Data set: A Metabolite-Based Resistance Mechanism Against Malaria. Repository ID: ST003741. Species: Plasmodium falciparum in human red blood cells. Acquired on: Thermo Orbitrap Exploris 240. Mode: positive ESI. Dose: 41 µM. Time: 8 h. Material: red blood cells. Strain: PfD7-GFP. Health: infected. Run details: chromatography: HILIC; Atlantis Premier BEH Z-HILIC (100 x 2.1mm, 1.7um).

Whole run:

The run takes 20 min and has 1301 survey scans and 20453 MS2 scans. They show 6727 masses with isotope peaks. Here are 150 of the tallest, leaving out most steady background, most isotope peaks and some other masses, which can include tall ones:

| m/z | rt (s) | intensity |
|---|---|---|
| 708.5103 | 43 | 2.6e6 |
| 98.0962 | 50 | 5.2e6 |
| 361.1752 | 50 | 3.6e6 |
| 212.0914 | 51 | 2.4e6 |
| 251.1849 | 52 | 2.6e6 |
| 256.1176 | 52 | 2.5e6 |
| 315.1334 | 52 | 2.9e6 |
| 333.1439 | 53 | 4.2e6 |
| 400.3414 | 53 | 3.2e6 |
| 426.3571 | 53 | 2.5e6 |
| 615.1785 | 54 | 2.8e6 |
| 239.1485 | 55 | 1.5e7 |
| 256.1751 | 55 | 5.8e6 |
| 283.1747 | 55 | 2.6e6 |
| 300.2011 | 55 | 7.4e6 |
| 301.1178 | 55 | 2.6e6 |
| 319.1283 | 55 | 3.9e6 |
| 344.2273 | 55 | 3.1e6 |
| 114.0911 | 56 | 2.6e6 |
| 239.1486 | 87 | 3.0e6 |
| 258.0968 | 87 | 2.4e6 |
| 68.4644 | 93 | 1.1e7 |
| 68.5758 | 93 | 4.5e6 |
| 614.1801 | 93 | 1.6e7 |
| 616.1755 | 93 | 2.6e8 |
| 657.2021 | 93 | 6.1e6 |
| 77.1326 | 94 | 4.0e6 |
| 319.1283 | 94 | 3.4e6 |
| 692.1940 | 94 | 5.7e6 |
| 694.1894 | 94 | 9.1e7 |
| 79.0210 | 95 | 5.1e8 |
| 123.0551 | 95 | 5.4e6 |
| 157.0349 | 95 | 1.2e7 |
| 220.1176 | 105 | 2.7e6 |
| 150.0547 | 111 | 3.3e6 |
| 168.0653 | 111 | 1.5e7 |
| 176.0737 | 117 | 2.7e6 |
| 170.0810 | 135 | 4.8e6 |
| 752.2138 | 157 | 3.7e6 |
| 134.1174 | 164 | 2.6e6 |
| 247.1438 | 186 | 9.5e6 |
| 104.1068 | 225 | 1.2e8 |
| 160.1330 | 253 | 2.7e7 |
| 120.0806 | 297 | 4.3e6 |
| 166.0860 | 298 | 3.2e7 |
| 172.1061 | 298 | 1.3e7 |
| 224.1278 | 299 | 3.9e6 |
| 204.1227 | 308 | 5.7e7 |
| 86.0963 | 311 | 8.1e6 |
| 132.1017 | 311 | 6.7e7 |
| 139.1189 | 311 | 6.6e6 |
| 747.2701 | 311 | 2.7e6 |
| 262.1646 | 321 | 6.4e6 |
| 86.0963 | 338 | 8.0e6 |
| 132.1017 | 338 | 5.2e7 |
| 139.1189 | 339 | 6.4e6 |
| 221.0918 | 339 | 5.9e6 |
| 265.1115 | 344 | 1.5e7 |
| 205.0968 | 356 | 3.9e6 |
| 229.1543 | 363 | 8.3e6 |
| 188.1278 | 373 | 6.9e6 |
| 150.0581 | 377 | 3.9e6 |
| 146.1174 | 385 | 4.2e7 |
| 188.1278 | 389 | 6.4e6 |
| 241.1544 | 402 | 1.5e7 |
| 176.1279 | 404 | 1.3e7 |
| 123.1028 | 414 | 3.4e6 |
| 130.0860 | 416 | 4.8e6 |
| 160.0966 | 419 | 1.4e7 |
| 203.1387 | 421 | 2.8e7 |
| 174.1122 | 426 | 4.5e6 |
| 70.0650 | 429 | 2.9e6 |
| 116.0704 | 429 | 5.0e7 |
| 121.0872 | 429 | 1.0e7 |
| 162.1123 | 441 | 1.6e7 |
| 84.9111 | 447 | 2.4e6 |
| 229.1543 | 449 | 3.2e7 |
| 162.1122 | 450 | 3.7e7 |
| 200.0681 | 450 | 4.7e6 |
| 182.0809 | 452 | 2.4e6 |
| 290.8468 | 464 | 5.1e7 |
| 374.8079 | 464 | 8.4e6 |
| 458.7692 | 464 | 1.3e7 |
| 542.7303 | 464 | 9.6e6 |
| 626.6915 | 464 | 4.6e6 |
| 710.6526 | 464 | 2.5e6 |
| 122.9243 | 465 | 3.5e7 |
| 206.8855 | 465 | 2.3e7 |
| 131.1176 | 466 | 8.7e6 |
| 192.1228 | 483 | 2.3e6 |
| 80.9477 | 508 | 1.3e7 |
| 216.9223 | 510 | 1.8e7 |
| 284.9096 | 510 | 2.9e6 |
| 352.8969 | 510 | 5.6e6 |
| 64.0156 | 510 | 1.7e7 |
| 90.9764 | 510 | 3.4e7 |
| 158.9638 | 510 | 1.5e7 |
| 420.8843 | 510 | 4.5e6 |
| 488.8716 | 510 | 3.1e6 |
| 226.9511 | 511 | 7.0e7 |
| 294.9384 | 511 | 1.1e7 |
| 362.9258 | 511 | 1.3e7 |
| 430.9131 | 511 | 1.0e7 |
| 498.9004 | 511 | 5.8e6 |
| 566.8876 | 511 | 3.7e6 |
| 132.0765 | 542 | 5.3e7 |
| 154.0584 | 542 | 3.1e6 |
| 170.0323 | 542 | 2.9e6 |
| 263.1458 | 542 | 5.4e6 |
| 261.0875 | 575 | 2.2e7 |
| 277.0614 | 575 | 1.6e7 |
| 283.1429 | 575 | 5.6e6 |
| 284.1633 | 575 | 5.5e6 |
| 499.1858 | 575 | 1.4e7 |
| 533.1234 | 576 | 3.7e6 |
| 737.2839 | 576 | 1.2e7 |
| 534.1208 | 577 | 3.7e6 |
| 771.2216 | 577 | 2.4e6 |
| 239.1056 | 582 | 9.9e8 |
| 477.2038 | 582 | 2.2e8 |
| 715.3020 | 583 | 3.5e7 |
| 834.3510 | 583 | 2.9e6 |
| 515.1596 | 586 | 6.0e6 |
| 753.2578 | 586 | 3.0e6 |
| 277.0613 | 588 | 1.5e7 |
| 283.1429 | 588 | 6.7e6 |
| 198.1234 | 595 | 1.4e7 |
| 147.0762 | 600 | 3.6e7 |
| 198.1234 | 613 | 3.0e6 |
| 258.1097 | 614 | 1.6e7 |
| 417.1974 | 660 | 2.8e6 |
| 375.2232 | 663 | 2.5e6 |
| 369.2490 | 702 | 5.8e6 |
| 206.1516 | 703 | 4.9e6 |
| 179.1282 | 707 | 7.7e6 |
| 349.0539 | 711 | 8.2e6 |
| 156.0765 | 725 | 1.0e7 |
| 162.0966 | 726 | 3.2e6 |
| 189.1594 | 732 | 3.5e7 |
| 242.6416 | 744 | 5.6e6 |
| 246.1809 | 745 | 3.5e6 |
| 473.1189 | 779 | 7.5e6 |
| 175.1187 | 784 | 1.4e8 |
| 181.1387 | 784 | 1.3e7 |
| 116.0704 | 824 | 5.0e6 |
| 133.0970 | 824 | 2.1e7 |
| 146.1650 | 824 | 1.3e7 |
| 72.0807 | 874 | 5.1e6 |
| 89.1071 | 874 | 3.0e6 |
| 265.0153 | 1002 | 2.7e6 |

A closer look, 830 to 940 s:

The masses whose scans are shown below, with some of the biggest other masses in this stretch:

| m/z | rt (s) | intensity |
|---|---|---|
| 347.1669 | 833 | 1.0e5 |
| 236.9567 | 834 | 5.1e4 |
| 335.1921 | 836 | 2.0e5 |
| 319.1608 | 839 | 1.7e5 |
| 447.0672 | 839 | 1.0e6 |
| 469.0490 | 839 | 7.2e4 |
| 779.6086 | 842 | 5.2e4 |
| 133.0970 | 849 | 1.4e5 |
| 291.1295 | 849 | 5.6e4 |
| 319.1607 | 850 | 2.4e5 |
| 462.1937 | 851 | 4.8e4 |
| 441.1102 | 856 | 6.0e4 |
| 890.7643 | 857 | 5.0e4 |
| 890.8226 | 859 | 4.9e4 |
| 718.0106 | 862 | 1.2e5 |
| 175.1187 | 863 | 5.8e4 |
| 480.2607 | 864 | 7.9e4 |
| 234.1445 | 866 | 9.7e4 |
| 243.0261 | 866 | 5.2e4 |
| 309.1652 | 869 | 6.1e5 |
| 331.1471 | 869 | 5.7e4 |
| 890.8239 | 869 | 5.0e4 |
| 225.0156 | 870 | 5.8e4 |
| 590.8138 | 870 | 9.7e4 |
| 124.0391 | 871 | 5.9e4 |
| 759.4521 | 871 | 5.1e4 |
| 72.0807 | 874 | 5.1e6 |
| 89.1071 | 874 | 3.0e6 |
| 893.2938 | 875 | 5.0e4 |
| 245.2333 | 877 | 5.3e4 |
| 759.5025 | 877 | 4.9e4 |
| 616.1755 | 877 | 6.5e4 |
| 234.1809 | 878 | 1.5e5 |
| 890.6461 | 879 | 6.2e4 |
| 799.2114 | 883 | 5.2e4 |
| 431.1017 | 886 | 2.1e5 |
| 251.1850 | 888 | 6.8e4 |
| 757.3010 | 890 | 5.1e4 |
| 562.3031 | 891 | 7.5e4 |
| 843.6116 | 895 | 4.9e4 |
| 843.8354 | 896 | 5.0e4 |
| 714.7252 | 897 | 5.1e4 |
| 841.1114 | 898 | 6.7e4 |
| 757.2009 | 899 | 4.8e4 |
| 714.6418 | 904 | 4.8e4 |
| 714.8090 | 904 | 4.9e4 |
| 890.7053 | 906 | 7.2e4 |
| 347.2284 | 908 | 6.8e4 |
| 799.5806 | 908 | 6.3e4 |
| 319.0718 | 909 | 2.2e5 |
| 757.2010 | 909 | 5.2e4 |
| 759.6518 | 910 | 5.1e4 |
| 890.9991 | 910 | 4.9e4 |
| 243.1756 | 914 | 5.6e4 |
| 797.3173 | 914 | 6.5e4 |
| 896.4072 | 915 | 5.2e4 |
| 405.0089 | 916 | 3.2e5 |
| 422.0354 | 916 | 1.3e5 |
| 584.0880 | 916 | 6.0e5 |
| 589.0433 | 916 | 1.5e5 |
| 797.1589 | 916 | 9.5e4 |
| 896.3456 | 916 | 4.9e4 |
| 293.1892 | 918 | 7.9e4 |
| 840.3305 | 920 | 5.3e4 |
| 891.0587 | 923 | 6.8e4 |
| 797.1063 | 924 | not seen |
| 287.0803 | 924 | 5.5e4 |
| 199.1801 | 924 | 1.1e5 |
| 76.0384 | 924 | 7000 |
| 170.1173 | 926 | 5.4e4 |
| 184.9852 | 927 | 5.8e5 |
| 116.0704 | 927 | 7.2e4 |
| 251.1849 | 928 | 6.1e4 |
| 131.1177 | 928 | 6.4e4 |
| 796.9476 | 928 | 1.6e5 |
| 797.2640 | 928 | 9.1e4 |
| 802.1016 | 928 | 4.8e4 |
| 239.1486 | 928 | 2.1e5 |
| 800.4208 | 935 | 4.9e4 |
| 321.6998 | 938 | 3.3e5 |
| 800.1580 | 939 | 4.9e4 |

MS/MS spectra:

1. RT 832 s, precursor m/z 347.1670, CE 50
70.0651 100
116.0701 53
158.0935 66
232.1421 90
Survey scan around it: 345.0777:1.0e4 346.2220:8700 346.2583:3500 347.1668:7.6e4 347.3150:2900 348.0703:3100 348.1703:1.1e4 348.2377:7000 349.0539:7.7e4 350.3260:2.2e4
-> Likely formula C12H22N6O6 ([M+H]+, ion C12H23N6O6+). Confidence 1.00. Likely class: Polypeptides.
Fragment ions: 116.0701 C5H10NO2+; 70.0651 C4H8N+
Structure candidates for C12H22N6O6 [M+H]+, most likely first: 0.21 Asp-Gly-Arg, NC(N)=NCCCC(NC(=O)CNC(=O)C(N)CC(=O)O)C(=O)O; 0.79 other

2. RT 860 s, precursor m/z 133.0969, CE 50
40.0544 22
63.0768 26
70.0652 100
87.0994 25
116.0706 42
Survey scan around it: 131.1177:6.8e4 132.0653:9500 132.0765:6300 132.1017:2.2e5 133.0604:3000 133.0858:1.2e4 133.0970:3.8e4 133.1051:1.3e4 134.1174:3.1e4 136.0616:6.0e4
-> Likely formula C5H12N2O2 ([M+H]+, ion C5H13N2O2+). Confidence 0.85. Likely class: Carboxylic acids and derivatives.
Fragment ions: 116.0706 C5H10NO2+ loss of NH3; 70.0652 C4H8N+ loss of CH5NO2
Structure candidates for C5H12N2O2 [M+H]+, most likely first: 0.34 Ornithine, NCCCC(N)C(=O)O; 0.66 other

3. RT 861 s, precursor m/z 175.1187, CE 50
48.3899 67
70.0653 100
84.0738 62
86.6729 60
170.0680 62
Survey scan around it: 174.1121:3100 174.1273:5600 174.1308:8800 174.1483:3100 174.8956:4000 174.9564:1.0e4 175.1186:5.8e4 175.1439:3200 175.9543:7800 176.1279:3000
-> Likely formula C6H14N4O2 ([M+H]+, ion C6H15N4O2+). Some main peaks are unassigned, so the spectrum may be mixed.

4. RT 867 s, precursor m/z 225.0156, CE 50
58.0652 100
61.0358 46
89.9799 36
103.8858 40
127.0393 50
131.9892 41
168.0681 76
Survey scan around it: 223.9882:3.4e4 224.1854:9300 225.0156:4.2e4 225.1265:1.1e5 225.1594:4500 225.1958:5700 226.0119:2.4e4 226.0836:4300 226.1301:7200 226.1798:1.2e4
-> Best ion formula, uncertain: C6H10O7P+. This ion alone may not settle the call. Some main peaks are unassigned, so the spectrum may be mixed. The spectrum may be mixed.

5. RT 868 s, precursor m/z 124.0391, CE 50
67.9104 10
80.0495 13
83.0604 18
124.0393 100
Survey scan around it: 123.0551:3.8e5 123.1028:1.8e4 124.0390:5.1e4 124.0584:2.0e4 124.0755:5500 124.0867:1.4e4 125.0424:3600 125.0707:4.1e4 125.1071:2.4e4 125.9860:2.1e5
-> Best ion formula, uncertain: C6H6NO2+. May be an in-source fragment.

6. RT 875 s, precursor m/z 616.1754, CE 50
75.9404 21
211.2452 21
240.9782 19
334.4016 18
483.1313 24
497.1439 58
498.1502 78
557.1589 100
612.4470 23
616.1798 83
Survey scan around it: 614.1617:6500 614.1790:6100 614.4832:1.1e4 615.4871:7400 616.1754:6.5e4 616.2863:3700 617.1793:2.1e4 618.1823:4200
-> Candidate ion formulas, none certain: C35H29F3NO4S+, score 0.26.

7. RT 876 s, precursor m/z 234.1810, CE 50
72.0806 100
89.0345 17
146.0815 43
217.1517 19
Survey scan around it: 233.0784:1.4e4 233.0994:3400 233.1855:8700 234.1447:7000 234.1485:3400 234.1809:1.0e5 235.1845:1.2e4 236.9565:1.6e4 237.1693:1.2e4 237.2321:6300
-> Likely formula C10H23N3O3 ([M+H]+, ion C10H24N3O3+). Confidence 0.97.
Fragment ions: 146.0815 C6H12NO3+ loss of C4H12N2; 89.0345 C2H5N2O2+; 72.0806 C4H10N+
Structure candidates for C10H23N3O3 [M+H]+, most likely first: 0.17 NCCCCNCCCNC(=O)C(O)CO (in silico); 0.05 NCCCNCCCCNC(=O)C(O)CO (in silico); 0.78 other

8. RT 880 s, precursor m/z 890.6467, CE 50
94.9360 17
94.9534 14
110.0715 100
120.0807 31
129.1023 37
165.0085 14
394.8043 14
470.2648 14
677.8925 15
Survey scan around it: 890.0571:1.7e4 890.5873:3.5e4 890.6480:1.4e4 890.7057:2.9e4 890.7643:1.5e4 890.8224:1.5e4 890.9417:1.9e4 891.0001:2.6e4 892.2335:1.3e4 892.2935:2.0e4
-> Unknown. The spectrum may be mixed.

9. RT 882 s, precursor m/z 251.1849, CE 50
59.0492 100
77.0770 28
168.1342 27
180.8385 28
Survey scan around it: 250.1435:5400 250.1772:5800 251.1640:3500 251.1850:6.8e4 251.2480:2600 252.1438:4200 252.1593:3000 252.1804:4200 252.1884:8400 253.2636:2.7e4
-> Ion formula C12H27O5+; adduct and structure open. Confidence 0.95.
Fragment ions: 59.0492 C3H7O+

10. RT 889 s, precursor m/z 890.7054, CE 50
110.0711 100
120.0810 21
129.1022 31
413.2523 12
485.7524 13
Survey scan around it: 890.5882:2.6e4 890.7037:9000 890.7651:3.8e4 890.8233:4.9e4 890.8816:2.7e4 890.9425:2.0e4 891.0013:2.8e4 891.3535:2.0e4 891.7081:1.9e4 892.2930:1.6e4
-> Unknown. The spectrum may be mixed.

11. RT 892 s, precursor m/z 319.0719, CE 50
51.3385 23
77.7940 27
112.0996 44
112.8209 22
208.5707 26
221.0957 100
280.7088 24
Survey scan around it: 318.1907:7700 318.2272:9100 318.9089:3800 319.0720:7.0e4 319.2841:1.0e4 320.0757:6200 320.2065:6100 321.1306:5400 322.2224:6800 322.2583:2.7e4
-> Likely formula C8H19N2O7PS ([M+H]+, ion C8H20N2O7PS+). Confidence 0.90. Likely class: Organic phosphoric acids and derivatives. This scan alone may not settle the call.
Fragment ions: 221.0957 C8H17N2O3S+ loss of H3PO4
Structure candidates for C8H19N2O7PS [M+H]+, most likely first: 0.19 O=P(O)(O)OCCN1CCN(CCS(=O)(=O)O)CC1 (in silico); 0.81 other

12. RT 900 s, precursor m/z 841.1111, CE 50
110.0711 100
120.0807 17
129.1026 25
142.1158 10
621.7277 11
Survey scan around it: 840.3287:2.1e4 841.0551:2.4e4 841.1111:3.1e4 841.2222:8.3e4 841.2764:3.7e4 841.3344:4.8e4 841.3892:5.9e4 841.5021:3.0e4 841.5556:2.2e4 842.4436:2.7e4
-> No annotation. The spectrum may be mixed.

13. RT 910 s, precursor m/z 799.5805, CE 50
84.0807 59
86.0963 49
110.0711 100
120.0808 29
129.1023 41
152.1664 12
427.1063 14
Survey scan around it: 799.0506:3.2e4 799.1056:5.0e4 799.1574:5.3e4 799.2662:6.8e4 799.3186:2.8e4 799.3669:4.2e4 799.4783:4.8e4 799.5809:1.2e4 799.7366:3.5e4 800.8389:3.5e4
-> No confident match or formula. The spectrum may be mixed.

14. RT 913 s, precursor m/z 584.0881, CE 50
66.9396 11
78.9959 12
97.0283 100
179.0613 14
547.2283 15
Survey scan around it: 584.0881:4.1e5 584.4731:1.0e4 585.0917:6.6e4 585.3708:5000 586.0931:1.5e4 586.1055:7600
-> Ion formula C15H28N3O17P2+; adduct and structure open. Confidence 0.93. Likely class: Pyrimidine nucleotides.
Fragment ions: 97.0283 C5H5O2+
Structure candidates for C15H24N2O17P2 [M+NH4]+, most likely first: 0.10 O=c1ccn(C2OC(COP(=O)(O)OP(=O)(O)OC3OC(C(O)CO)C(O)C3O)C(O)C2O)c(=O)[nH]1; 0.05 Uridine diphosphate glucose, O=c1nc(O)ccn1C1OC(COP(=O)(O)OP(=O)(O)OC2OC(CO)C(O)C(O)C2O)C(O)C1O; 0.04 O=c1ccn(C2OC(COP(=O)(O)OP(=O)(O)OCC3(O)OC(CO)C(O)C3O)C(O)C2O)c(=O)[nH]1; 0.03 O=c1ccn(C2OC(COP(=O)(OC3OC(CO)C(O)C(O)C3O)OP(=O)(O)O)C(O)C2O)c(=O)[nH]1; 0.78 other

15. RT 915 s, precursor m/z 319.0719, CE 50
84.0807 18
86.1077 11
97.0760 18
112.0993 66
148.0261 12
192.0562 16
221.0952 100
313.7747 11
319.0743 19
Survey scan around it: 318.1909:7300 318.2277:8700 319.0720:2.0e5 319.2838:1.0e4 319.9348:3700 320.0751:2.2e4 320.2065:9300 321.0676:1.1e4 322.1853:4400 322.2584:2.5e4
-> Likely formula C8H19N2O7PS ([M+H]+, ion C8H20N2O7PS+). Confidence 0.96. Likely class: Organic phosphoric acids and derivatives.
Fragment ions: 319.0743 C8H20N2O7PS+ precursor; 221.0952 C8H17N2O3S+ loss of H3PO4; 148.0261 C7H4N2O2+•; 97.0760 C5H9N2+; 84.0807 C5H10N+
Structure candidates for C8H19N2O7PS [M+H]+, most likely first: 0.24 O=P(O)(O)OCCN1CCN(CCS(=O)(=O)O)CC1 (in silico); 0.76 other

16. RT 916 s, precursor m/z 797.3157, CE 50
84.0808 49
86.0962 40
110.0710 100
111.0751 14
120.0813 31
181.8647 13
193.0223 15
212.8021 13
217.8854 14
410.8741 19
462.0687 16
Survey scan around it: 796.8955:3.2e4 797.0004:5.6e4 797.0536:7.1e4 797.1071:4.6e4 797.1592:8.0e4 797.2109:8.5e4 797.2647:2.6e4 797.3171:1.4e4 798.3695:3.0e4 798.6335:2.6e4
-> Unknown. The spectrum may be mixed.

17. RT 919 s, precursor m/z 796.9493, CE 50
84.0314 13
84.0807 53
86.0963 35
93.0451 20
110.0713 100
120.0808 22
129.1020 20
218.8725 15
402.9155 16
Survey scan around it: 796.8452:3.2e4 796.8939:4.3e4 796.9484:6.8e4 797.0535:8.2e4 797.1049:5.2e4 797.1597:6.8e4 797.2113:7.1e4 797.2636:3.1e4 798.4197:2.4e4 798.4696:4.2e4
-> No annotation. The spectrum may be mixed.

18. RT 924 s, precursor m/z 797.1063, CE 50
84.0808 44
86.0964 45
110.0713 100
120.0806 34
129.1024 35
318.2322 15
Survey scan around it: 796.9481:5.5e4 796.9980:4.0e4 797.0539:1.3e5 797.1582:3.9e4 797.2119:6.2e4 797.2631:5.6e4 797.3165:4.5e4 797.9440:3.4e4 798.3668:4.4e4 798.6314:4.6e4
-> No confident match or formula.

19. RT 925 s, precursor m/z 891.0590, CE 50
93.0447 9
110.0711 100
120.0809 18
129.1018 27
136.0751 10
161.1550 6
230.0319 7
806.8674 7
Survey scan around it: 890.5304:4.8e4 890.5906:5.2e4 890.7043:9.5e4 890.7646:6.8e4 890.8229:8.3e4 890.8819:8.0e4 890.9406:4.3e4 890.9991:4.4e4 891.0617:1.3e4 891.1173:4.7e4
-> Unassigned. The spectrum may be mixed.

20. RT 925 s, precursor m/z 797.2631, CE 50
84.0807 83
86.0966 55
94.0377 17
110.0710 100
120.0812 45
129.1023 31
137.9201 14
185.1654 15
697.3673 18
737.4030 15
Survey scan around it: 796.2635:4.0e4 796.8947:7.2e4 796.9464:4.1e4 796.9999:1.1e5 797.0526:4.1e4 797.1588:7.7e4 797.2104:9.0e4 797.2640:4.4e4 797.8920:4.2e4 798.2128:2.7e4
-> Unassigned. The spectrum may be mixed.

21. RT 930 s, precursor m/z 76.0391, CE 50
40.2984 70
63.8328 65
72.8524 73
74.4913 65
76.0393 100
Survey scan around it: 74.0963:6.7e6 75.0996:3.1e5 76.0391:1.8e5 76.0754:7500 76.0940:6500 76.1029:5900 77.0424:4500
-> Best ion formula, uncertain: C2H6NO2+. May be an in-source fragment. Some main peaks are unassigned, so the spectrum may be mixed.

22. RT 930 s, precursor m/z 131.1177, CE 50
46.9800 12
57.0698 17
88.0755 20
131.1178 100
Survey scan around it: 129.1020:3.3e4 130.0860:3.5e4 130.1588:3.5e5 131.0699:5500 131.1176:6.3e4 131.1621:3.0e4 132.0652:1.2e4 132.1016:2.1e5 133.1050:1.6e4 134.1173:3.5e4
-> Likely formula C6H14N2O ([M+H]+, ion C6H15N2O+). Confidence 0.86.
Fragment ions: 131.1178 C6H15N2O+ precursor; 88.0755 C4H10NO+ loss of C2H5N; 57.0698 C4H9+ loss of C2H6N2O

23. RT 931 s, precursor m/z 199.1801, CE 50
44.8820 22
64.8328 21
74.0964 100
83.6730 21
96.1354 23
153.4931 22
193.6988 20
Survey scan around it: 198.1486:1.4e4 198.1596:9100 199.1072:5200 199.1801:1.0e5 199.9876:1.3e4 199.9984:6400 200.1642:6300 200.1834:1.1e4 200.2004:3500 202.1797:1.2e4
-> Ion formula C11H23N2O+; adduct and structure open. This scan alone may not settle the call. Some main peaks are unassigned, so the spectrum may be mixed.

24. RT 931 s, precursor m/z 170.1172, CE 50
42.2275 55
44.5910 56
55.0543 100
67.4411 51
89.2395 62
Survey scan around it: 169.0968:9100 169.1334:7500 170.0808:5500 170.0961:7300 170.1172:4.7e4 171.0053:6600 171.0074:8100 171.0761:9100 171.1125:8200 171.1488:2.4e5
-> Ion formula C9H16NO2+; adduct and structure open. This scan alone may not settle the call. Some main peaks are unassigned, so the spectrum may be mixed.

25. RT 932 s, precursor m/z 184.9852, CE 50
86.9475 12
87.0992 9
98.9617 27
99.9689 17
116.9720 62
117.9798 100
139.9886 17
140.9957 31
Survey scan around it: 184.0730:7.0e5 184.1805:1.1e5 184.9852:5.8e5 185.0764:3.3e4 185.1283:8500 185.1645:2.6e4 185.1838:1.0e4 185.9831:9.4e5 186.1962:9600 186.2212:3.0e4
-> Reads as inorganic or metal-containing ion. Confidence 0.80.

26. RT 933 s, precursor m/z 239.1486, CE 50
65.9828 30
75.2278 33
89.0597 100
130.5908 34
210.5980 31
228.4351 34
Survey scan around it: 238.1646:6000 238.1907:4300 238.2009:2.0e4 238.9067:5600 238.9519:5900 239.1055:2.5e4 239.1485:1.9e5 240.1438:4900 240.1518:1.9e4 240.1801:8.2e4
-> Ion formula C10H23O6+; adduct and structure open. This scan alone may not settle the call. Some main peaks are unassigned, so the spectrum may be mixed.

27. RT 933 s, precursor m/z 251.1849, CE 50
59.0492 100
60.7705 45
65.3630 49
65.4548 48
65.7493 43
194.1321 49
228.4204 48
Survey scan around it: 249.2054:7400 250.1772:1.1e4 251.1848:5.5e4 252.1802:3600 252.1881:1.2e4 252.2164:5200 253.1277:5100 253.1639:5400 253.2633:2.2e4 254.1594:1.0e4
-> Best ion formula, uncertain: C12H27O5+. This scan alone may not settle the call. Some main peaks are unassigned, so the spectrum may be mixed.

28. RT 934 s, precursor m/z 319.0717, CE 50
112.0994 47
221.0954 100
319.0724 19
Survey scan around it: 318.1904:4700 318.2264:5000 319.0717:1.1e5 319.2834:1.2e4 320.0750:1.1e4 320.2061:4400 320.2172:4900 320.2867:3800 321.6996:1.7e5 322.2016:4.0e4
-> Likely formula C8H19N2O7PS ([M+H]+, ion C8H20N2O7PS+). Confidence 0.90. Likely class: Organic phosphoric acids and derivatives. This scan alone may not settle the call.
Fragment ions: 319.0724 C8H20N2O7PS+ precursor; 221.0954 C8H17N2O3S+ loss of H3PO4
Structure candidates for C8H19N2O7PS [M+H]+, most likely first: 0.19 O=P(O)(O)OCCN1CCN(CCS(=O)(=O)O)CC1 (in silico); 0.81 other

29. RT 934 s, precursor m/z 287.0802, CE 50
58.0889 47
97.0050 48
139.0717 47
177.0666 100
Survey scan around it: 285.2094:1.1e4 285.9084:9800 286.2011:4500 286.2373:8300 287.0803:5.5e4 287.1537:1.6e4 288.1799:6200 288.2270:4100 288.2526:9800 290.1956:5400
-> [M+H]+ of C9H20O6P2; best candidate, uncertain: CCC1(COP(C)(=O)OC)COP(C)(=O)OC1. Confidence 0.56.
Fragment ions: 177.0666 C7H14O3P+; 97.0050 CH6O3P+
Structure candidates for C9H20O6P2 [M+H]+, most likely first: 0.56 CCC1(COP(C)(=O)OC)COP(C)(=O)OC1; 0.44 other

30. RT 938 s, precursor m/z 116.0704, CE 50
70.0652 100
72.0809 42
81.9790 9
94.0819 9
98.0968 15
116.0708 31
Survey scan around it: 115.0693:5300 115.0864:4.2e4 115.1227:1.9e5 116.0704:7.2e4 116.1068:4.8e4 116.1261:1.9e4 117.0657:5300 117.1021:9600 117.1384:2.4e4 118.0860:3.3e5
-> Likely formula C5H9NO2 ([M+H]+, ion C5H10NO2+). Confidence 0.84.
Fragment ions: 116.0708 C5H10NO2+ precursor; 72.0809 C4H10N+ loss of CO2; 70.0652 C4H8N+ loss of CH2O2
Structure candidates for C5H9NO2 [M+H]+, most likely first: 0.14 Proline, O=C(O)C1CCCN1; 0.86 other

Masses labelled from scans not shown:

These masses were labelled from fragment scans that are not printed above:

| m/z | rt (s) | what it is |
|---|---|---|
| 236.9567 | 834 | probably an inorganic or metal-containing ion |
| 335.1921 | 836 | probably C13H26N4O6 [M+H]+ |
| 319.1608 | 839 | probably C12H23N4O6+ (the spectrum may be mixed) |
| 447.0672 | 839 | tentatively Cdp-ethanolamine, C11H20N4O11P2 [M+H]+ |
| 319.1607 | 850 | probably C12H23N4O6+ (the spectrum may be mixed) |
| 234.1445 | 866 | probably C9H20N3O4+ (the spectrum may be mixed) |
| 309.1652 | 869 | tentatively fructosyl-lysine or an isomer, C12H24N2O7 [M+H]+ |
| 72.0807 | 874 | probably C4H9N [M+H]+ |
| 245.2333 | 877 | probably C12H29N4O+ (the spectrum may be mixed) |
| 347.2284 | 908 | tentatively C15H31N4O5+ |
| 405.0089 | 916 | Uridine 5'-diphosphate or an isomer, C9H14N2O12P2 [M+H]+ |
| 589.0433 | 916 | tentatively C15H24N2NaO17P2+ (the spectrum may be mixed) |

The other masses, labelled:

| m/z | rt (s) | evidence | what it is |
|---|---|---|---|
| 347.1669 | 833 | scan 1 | probably C12H22N6O6 [M+H]+ |
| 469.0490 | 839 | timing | probably [M+Na]+ of the molecule that gives 447.0672 (tentatively Cdp-ethanolamine) |
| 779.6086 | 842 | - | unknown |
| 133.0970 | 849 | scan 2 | probably C5H12N2O2 [M+H]+ |
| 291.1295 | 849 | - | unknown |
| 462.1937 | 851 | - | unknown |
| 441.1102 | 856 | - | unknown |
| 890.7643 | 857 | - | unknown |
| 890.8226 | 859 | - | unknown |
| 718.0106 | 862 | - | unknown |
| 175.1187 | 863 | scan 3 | probably C6H14N4O2 [M+H]+ (the spectrum may be mixed) |
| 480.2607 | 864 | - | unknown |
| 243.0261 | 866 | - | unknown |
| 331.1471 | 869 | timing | probably [M+Na]+ of the molecule that gives 309.1652 (tentatively fructosyl-lysine or an isomer) |
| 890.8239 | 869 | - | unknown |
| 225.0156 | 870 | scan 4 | tentatively C6H10O7P+ (the spectrum may be mixed) |
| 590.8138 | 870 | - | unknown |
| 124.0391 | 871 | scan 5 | tentatively C6H6NO2+ |
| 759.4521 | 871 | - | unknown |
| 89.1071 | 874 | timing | probably [M+NH4]+ of the molecule that gives 72.0807 (C4H9N) |
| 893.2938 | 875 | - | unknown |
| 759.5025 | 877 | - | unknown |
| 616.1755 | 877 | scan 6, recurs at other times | unknown (perhaps background, or a peak's tail) |
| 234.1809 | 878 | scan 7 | probably C10H23N3O3 [M+H]+ |
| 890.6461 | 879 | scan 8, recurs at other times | unknown (perhaps background, or a peak's tail) |
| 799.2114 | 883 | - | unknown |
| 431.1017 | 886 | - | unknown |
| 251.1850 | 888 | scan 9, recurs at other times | C12H27O5+ (perhaps background, or a peak's tail) |
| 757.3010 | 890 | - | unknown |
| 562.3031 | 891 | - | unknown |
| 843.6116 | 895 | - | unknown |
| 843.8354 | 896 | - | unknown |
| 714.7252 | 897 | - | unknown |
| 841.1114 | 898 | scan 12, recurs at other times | unknown (perhaps background, or a peak's tail) |
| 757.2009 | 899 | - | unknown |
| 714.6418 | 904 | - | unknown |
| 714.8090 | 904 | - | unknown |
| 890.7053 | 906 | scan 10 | unknown |
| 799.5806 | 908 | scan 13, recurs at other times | unknown (perhaps background, or a peak's tail) |
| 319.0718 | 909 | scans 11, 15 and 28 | probably C8H19N2O7PS [M+H]+ |
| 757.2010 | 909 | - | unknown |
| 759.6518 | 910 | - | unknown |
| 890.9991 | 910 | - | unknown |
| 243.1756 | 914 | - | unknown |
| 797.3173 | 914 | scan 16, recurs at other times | unknown (perhaps background, or a peak's tail) |
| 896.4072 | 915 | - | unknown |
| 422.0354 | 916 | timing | probably [M+NH4]+ of the molecule that gives 405.0089 (Uridine 5'-diphosphate or an isomer) |
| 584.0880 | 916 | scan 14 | C15H28N3O17P2+ |
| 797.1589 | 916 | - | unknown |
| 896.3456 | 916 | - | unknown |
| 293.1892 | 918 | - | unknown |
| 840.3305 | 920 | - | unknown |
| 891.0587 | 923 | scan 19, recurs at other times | unknown (perhaps background, or a peak's tail) |
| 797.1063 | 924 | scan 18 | unknown |
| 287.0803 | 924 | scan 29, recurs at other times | tentatively CCC1(COP(C)(=O)OC)COP(C)(=O)OC1, C9H20O6P2 [M+H]+, usually a lab contaminant (perhaps background, or a peak's tail) |
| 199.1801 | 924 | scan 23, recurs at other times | probably C11H23N2O+ (the spectrum may be mixed) (perhaps background, or a peak's tail) |
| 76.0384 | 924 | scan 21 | tentatively C2H6NO2+ (the spectrum may be mixed) |
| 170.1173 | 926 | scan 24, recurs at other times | probably C9H16NO2+ (the spectrum may be mixed) (perhaps background, or a peak's tail) |
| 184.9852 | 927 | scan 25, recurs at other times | probably an inorganic or metal-containing ion (perhaps background, or a peak's tail) |
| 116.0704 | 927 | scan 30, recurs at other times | probably C5H9NO2 [M+H]+ (perhaps background, or a peak's tail) |
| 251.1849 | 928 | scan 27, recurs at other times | tentatively C12H27O5+ (the spectrum may be mixed) (perhaps background, or a peak's tail) |
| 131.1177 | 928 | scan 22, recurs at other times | probably C6H14N2O [M+H]+ (perhaps background, or a peak's tail) |
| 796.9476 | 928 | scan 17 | unknown |
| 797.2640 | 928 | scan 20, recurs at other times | unknown (perhaps background, or a peak's tail) |
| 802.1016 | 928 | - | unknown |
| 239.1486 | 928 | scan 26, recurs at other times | probably C10H23O6+ (the spectrum may be mixed) (perhaps background, or a peak's tail) |
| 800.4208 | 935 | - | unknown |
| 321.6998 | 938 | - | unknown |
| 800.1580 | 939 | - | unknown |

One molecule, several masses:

- At 839 s, 2 masses probably come from one molecule, tentatively Cdp-ethanolamine (C11H20N4O11P2): 447.0672 [M+H]+ and 469.0490 [M+Na]+.
- At 869 s, 2 masses probably come from one molecule, tentatively fructosyl-lysine or an isomer (C12H24N2O7): 309.1652 [M+H]+ and 331.1471 [M+Na]+.
- At 874 s, 2 masses probably come from one molecule, C4H9N: 72.0807 [M+H]+ and 89.1071 [M+NH4]+.
- At 916 s, 2 masses probably come from one molecule, Uridine 5'-diphosphate or an isomer (C9H14N2O12P2): 405.0089 [M+H]+ and 422.0354 [M+NH4]+.